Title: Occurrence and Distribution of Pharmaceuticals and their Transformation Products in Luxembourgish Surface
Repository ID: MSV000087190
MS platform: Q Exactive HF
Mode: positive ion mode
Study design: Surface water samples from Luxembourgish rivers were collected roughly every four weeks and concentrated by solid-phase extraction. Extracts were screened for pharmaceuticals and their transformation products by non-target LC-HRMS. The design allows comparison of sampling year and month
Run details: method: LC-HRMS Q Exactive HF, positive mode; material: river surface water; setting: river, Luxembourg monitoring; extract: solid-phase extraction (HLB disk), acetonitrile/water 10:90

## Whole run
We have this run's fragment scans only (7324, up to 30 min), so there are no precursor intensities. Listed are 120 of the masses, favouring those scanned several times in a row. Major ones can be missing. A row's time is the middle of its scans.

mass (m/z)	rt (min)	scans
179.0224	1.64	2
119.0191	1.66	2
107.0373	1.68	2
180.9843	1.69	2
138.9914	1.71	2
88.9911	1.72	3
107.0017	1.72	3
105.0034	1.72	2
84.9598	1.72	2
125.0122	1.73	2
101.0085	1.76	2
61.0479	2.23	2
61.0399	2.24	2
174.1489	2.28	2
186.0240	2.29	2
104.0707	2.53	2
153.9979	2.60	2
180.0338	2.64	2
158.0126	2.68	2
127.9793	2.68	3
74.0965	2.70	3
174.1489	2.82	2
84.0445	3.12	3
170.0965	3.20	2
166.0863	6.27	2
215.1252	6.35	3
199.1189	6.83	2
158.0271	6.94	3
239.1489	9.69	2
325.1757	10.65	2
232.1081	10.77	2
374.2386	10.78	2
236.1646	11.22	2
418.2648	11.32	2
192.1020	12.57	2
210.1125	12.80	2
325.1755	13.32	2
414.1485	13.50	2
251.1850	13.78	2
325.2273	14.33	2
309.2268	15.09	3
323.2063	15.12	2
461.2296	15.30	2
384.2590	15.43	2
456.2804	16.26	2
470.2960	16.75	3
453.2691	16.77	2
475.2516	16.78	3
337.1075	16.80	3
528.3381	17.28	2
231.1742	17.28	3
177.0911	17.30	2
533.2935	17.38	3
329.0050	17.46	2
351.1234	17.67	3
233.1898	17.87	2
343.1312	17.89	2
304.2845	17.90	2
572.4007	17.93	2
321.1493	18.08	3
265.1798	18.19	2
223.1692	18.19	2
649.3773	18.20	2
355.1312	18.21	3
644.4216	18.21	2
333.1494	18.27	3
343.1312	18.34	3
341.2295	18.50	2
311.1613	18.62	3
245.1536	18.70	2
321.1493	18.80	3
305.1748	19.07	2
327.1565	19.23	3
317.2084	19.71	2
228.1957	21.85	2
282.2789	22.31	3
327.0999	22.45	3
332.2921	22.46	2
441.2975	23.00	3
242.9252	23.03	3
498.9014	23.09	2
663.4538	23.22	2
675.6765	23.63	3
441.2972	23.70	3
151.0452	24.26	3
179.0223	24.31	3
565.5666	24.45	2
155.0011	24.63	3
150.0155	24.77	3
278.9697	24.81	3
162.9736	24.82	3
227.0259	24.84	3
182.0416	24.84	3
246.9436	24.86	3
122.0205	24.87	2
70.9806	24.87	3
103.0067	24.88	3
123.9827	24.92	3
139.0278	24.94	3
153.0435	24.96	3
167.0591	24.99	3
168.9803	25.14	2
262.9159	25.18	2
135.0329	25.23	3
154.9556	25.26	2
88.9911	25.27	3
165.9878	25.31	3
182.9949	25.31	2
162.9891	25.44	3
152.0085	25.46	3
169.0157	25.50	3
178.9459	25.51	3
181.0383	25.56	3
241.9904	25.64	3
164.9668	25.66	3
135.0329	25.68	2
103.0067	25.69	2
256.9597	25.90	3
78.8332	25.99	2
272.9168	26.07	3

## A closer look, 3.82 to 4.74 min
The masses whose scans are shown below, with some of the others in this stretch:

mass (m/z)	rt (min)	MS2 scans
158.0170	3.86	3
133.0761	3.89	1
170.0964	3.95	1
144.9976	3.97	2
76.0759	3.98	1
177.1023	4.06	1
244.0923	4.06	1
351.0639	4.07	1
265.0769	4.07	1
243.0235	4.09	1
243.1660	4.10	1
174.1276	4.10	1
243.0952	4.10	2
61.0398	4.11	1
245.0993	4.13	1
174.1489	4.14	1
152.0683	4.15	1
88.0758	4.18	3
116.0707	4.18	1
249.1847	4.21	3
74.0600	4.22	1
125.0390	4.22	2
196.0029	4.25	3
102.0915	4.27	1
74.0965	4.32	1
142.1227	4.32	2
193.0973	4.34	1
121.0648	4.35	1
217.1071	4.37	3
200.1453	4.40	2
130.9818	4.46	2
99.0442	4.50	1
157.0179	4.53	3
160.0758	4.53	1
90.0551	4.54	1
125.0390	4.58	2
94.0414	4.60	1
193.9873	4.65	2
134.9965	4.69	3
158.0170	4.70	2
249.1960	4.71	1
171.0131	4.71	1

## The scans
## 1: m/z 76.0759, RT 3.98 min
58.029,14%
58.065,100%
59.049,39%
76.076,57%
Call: C3H10NO+; most likely C3H9NO as [M+H]+. No structure assigned.
Structure candidates for C3H9NO [M+H]+, most likely first: Alaninol, CC(N)CO: 34%; 3-Amino-1-propanol, NCCCO: 6%; 1-Amino-2-propanol, CC(O)CN: 4%; something else: 56%
Assigned peaks: 58.065 = C3H8N+ loss of H2O; 59.049 = C3H7O+ loss of NH3; 76.076 = C3H10NO+ precursor

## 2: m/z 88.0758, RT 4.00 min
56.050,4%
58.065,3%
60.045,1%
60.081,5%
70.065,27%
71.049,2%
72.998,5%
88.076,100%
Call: The ion is C4H10NO+.
Assigned peaks: 56.050 = C3H6N+ loss of CH4O; 58.065 = C3H8N+ loss of CH2O; 60.045 = C2H6NO+ loss of C2H4; 60.081 = C3H10N+ loss of CO; 70.065 = C4H8N+ loss of H2O; 71.049 = C4H7O+ loss of NH3; 88.076 = C4H10NO+ precursor

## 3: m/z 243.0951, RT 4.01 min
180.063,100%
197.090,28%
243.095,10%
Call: Tentatively N(6)-trifluoroacetyl-lysine, NC(CCCCNC(=O)C(F)(F)F)C(=O)O (C8H13F3N2O3, [M+H]+). Likely class: Carboxylic acids and derivatives.
Structure candidates for C8H13F3N2O3 [M+H]+, most likely first: N(6)-trifluoroacetyl-lysine, NC(CCCCNC(=O)C(F)(F)F)C(=O)O: 64%; something else: 36%
Assigned peaks: 180.063 = C7H9F3NO+ loss of CH5NO2; 197.090 = C7H12F3N2O+ loss of CH2O2; 243.095 = C8H14F3N2O3+ precursor

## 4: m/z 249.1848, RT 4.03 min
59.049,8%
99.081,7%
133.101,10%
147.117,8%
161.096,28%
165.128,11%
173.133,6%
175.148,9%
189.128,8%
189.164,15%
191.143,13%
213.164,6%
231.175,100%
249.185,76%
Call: C16H25O2+; most likely C16H24O2 as [M+H]+. No structure assigned.
Assigned peaks: 59.049 = C3H7O+; 99.081 = C6H11O+; 133.101 = C10H13+; 147.117 = C11H15+; 161.096 = C11H13O+ loss of C5H12O; 165.128 = C11H17O+ loss of C5H8O; 173.133 = C13H17+ loss of C3H8O2; 175.148 = C13H19+ loss of C3H6O2; 189.128 = C13H17O+ loss of C3H8O; 189.164 = C14H21+ loss of C2H4O2; 191.143 = C13H19O+ loss of C3H6O; 213.164 = C16H21+ loss of 2 H2O; 231.175 = C16H23O+ loss of H2O; 249.185 = C16H25O2+ precursor

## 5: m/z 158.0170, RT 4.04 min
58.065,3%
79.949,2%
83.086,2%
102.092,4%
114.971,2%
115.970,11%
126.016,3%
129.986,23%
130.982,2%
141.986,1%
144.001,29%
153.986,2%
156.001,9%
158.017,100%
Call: Reads as metal adduct ion.

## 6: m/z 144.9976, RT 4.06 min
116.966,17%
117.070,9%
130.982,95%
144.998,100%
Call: Reads as inorganic or metal-containing ion.

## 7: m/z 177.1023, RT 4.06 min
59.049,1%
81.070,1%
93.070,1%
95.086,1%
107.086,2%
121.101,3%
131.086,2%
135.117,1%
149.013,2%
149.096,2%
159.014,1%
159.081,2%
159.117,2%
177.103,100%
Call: C10H13N2O+; most likely C10H12N2O as [M+H]+. No structure assigned.

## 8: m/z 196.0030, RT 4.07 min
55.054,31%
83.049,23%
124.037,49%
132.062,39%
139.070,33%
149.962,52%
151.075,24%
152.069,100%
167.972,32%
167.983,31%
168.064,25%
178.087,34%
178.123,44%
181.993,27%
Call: Likely iron adduct ion: FeC4H12O5+. This scan alone may not settle the call.

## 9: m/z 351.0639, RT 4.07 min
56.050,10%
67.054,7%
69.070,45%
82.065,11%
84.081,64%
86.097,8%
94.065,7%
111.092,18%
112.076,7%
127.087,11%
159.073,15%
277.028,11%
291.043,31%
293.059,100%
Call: Neutral losses: C2H4O2 to 291.043. Small ions: 127.087 C6H11N2O+, 112.076 C6H10NO+, 111.092 C6H11N2+, 94.065 C6H8N+, 86.097 C5H12N+, 84.081 C5H10N+, 82.065 C5H8N+, 69.070 C5H9+, 67.054 C5H7+, 56.050 C3H6N+. Commonly read as 84.081 (lysine or pipecolate immonium), though other structures fit. Formula candidates: C18H12ClN4O2+ 0.28; C15H15N2O6S+ 0.11.

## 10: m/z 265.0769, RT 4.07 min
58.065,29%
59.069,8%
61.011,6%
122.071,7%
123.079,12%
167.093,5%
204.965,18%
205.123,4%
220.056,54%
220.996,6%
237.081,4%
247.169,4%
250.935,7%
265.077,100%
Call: Appears at about the same time as scan 3, and together they fit one molecule, C8H13F3N2O3, as [M+H]+ there and [M+Na]+ here. Tentatively N(6)-trifluoroacetyl-lysine, NC(CCCCNC(=O)C(F)(F)F)C(=O)O (C8H13F3N2O3, [M+Na]+). Likely class: Carboxylic acids and derivatives. Another ion of the same compound would help confirm this.
Assigned peaks: 58.065 = C3H8N+; 220.056 = C7H10F3NNaO2+ loss of CH3NO; 265.077 = C8H13F3N2NaO3+ precursor

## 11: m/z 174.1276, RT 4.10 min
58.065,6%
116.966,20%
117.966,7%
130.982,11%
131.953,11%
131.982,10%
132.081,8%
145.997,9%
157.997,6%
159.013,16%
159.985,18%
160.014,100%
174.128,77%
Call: Ion formula probably C12H16N+. Another ion of the same compound would help confirm this. Some main peaks are unassigned, so the spectrum may be mixed.

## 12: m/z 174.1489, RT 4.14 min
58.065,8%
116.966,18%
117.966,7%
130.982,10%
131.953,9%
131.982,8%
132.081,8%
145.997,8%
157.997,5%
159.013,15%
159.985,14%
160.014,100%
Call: Ion formula probably C9H20NO2+. Some main peaks are unassigned, so the spectrum may be mixed.

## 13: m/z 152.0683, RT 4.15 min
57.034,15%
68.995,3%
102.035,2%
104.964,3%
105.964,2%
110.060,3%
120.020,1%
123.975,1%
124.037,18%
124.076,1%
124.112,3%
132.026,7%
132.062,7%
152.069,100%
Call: Ion formula probably C6H11NNaO2+. Another ion of the same compound would help confirm this.
Assigned peaks: 57.034 = C3H5O+ loss of C3H6NNaO; 68.995 = CH2NaO2+ loss of C5H9N; 110.060 = C6H8NO+; 124.037 = C4H7NNaO2+ loss of C2H4; 152.069 = C6H11NNaO2+ precursor

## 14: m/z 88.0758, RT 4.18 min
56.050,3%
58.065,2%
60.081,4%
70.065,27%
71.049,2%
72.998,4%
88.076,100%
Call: The ion is C4H10NO+.
Assigned peaks: 56.050 = C3H6N+ loss of CH4O; 58.065 = C3H8N+ loss of CH2O; 60.081 = C3H10N+ loss of CO; 70.065 = C4H8N+ loss of H2O; 71.049 = C4H7O+ loss of NH3; 88.076 = C4H10NO+ precursor

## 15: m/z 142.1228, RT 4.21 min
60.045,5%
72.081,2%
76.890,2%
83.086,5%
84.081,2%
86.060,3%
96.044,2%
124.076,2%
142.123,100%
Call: C8H16NO+; most likely C8H15NO as [M+H]+. No structure assigned.
Structure candidates for C8H15NO [M+H]+, most likely first: N-Cyclohexylacetamide, CC(=O)NC1CCCCC1: 42%; N-(4-methylpent-3-en-2-yl)acetamide, CC(=O)NC(C)C=C(C)C: 4%; something else: 54%
Assigned peaks: 60.045 = C2H6NO+ loss of C6H10; 72.081 = C4H10N+ loss of C4H6O; 83.086 = C6H11+ loss of C2H5NO; 84.081 = C5H10N+ loss of C3H6O; 86.060 = C4H8NO+ loss of C4H8; 142.123 = C8H16NO+ precursor

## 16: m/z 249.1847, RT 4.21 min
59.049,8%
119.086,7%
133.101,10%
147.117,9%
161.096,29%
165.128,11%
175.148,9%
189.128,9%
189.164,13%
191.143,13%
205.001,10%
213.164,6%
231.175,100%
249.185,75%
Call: C16H25O2+; most likely C16H24O2 as [M+H]+. No structure assigned.
Assigned peaks: 59.049 = C3H7O+; 119.086 = C9H11+; 133.101 = C10H13+; 147.117 = C11H15+; 161.096 = C11H13O+ loss of C5H12O; 165.128 = C11H17O+ loss of C5H8O; 175.148 = C13H19+ loss of C3H6O2; 189.128 = C13H17O+ loss of C3H8O; 189.164 = C14H21+ loss of C2H4O2; 191.143 = C13H19O+ loss of C3H6O; 213.164 = C16H21+ loss of 2 H2O; 231.175 = C16H23O+ loss of H2O; 249.185 = C16H25O2+ precursor

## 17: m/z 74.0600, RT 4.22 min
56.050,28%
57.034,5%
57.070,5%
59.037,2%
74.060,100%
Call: C3H8NO+; most likely C3H7NO as [M+H]+. No structure assigned.
Structure candidates for C3H7NO [M+H]+, most likely first: Aminoacetone, CC(=O)CN: 28%; something else: 72%
Assigned peaks: 56.050 = C3H6N+ loss of H2O; 57.034 = C3H5O+ loss of NH3; 74.060 = C3H8NO+ precursor

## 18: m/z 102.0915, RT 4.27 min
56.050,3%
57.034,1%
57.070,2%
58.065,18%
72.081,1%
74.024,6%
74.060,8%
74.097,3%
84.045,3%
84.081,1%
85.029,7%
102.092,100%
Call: The ion is C5H12NO+.
Assigned peaks: 56.050 = C3H6N+ loss of C2H6O; 57.034 = C3H5O+ loss of C2H7N; 57.070 = C4H9+ loss of CH3NO; 58.065 = C3H8N+ loss of C2H4O; 72.081 = C4H10N+ loss of CH2O; 74.060 = C3H8NO+ loss of C2H4; 74.097 = C4H12N+ loss of CO; 84.081 = C5H10N+ loss of H2O; 102.092 = C5H12NO+ precursor

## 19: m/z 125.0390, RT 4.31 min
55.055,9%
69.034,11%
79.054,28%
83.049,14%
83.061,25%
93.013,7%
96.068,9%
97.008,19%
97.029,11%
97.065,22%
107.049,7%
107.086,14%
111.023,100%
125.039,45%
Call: Neutral losses: C2H4 to 97.008.

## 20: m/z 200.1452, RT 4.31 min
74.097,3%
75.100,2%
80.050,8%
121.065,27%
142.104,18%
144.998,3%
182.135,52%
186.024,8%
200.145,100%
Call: Neutral losses: H2O to 182.135. Small ions: 80.050 C5H6N+, 74.097 C4H12N+.

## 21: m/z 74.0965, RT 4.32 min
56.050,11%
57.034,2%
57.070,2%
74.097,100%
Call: Ion formula probably C4H12N+.

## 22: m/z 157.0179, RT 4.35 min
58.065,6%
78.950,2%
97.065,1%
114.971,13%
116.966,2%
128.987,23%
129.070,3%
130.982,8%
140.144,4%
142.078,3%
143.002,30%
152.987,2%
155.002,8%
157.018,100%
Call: Neutral losses: C2H4 to 128.987, C3H6 to 114.971.

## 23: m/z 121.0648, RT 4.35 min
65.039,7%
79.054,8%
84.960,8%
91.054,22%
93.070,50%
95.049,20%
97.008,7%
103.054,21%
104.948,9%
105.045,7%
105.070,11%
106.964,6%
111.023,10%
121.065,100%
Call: The ion is C8H9O+.
Assigned peaks: 65.039 = C5H5+ loss of C3H4O; 79.054 = C6H7+ loss of C2H2O; 91.054 = C7H7+ loss of CH2O; 93.070 = C7H9+ loss of CO; 95.049 = C6H7O+ loss of C2H2; 103.054 = C8H7+ loss of H2O; 121.065 = C8H9O+ precursor

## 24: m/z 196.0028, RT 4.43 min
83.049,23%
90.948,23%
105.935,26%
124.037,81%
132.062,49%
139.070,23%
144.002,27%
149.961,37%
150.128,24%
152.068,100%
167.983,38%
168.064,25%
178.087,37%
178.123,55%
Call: Likely iron adduct ion: FeC4H12O5+. This scan alone may not settle the call.

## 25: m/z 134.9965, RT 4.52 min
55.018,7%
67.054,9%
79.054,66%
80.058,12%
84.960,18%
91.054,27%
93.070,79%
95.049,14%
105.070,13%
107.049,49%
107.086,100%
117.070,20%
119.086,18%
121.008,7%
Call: Small ions: 55.018 C3H3O+.

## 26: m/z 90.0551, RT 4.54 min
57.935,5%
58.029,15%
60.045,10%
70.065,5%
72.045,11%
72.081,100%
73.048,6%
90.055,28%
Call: The ion is C3H8NO2+.

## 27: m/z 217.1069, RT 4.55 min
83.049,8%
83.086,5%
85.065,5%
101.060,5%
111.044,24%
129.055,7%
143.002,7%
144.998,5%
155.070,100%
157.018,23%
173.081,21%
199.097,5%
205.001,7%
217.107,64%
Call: C10H17O5+; most likely C10H16O5 as [M+H]+. No structure assigned. This scan alone may not settle the call.
Structure candidates, most likely first: Lactone G (AA-DEG), O=C1CCCCC(=O)OCCOCCO1 as [M+H]+: 17%; bis(2-hydroxyethyl) hexanedioate, O=C(CCCCC(=O)OCCO)OCCO as [M+H-H2O]+: 5%; something else: 78%
Assigned peaks: 83.049 = C5H7O+; 83.086 = C6H11+; 85.065 = C5H9O+; 101.060 = C5H9O2+; 111.044 = C6H7O2+; 129.055 = C6H9O3+ loss of C4H8O2; 155.070 = C8H11O3+ loss of C2H6O2; 173.081 = C8H13O4+ loss of C2H4O; 199.097 = C10H15O4+ loss of H2O; 217.107 = C10H17O5+ precursor

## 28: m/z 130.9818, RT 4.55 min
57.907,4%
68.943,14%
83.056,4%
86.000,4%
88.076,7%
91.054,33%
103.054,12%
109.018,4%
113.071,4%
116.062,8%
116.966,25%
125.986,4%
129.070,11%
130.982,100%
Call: Not annotated.

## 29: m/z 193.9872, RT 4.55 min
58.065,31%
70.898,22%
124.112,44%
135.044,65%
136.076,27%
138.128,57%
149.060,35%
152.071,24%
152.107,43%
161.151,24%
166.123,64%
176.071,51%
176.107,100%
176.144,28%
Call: No confident match or formula.

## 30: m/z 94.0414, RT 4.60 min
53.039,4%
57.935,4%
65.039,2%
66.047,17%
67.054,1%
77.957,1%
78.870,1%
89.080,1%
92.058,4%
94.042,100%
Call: Neutral losses: CO to 66.047. Small ions: 65.039 C5H5+, 53.039 C4H5+.

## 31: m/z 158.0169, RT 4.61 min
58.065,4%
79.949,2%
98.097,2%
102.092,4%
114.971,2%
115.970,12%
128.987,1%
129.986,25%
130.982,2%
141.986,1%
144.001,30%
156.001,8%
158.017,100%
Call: Reads as metal adduct ion.

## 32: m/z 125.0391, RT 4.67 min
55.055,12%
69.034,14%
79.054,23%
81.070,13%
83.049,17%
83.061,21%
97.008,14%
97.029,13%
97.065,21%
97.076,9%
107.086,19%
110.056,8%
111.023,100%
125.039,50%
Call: Neutral losses: C2H4 to 97.008.

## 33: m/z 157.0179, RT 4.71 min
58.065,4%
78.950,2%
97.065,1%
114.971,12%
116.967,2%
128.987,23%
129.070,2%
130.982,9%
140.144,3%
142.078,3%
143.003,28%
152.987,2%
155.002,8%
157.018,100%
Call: Neutral losses: C2H4 to 128.987, C3H6 to 114.971.

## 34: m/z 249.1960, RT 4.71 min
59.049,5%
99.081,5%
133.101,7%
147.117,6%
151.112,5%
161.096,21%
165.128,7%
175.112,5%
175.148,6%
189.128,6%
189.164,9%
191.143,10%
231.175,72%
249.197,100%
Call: Small ions: 165.128 C11H17O+, 151.112 C10H15O+, 147.117 C11H15+, 133.101 C10H13+, 99.081 C6H11O+, 59.049 C3H7O+.

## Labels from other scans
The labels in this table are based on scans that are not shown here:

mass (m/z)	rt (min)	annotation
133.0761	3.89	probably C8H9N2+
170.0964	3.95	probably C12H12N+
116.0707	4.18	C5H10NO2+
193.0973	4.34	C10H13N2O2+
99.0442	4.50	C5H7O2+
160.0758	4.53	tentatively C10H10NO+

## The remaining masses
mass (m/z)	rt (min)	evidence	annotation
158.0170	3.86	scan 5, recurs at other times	probably a metal adduct ion (perhaps background, or a peak's tail)
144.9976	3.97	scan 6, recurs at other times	probably an inorganic or metal-containing ion (perhaps background, or a peak's tail)
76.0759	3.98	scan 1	probably C3H9NO [M+H]+
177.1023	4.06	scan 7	probably C10H12N2O [M+H]+
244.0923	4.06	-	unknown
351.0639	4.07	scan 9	unknown
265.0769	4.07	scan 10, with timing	probably [M+Na]+ of the molecule that gives 243.0952 (tentatively N(6)-trifluoroacetyl-lysine)
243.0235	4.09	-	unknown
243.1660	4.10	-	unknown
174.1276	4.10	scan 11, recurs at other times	tentatively C12H16N+ (the spectrum may be mixed) (perhaps background, or a peak's tail)
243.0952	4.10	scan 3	tentatively N(6)-trifluoroacetyl-lysine, C8H13F3N2O3 [M+H]+
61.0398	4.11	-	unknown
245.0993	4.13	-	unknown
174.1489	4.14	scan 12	tentatively C9H20NO2+ (the spectrum may be mixed)
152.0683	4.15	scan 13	tentatively C6H11NNaO2+
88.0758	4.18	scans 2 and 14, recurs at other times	C4H10NO+ (perhaps background, or a peak's tail)
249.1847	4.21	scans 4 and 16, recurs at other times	probably C16H24O2 [M+H]+ (perhaps background, or a peak's tail)
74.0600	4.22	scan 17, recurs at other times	probably C3H7NO [M+H]+ (perhaps background, or a peak's tail)
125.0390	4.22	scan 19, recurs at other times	unknown (perhaps background, or a peak's tail)
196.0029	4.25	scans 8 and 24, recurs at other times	probably an iron adduct ion (perhaps background, or a peak's tail)
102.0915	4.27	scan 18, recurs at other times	C5H12NO+ (perhaps background, or a peak's tail)
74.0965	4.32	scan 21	tentatively C4H12N+
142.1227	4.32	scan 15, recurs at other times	probably C8H15NO [M+H]+ (perhaps background, or a peak's tail)
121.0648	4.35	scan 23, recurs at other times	C8H9O+ (perhaps background, or a peak's tail)
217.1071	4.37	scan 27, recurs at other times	probably C10H16O5 [M+H]+ (perhaps background, or a peak's tail)
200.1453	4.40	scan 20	unknown
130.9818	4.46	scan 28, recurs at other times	unknown (perhaps background, or a peak's tail)
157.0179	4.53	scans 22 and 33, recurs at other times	unknown (perhaps background, or a peak's tail)
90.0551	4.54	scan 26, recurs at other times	probably C3H8NO2+ (perhaps background, or a peak's tail)
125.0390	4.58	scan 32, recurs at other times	unknown (perhaps background, or a peak's tail)
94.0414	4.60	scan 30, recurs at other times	unknown (perhaps background, or a peak's tail)
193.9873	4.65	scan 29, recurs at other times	unknown (perhaps background, or a peak's tail)
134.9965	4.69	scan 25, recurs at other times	unknown (perhaps background, or a peak's tail)
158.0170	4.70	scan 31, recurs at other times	probably a metal adduct ion (perhaps background, or a peak's tail)
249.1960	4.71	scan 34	unknown
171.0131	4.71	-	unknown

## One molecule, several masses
- At 4.10 min, 2 masses probably come from one molecule, tentatively N(6)-trifluoroacetyl-lysine (C8H13F3N2O3): 243.0952 [M+H]+ and 265.0769 [M+Na]+.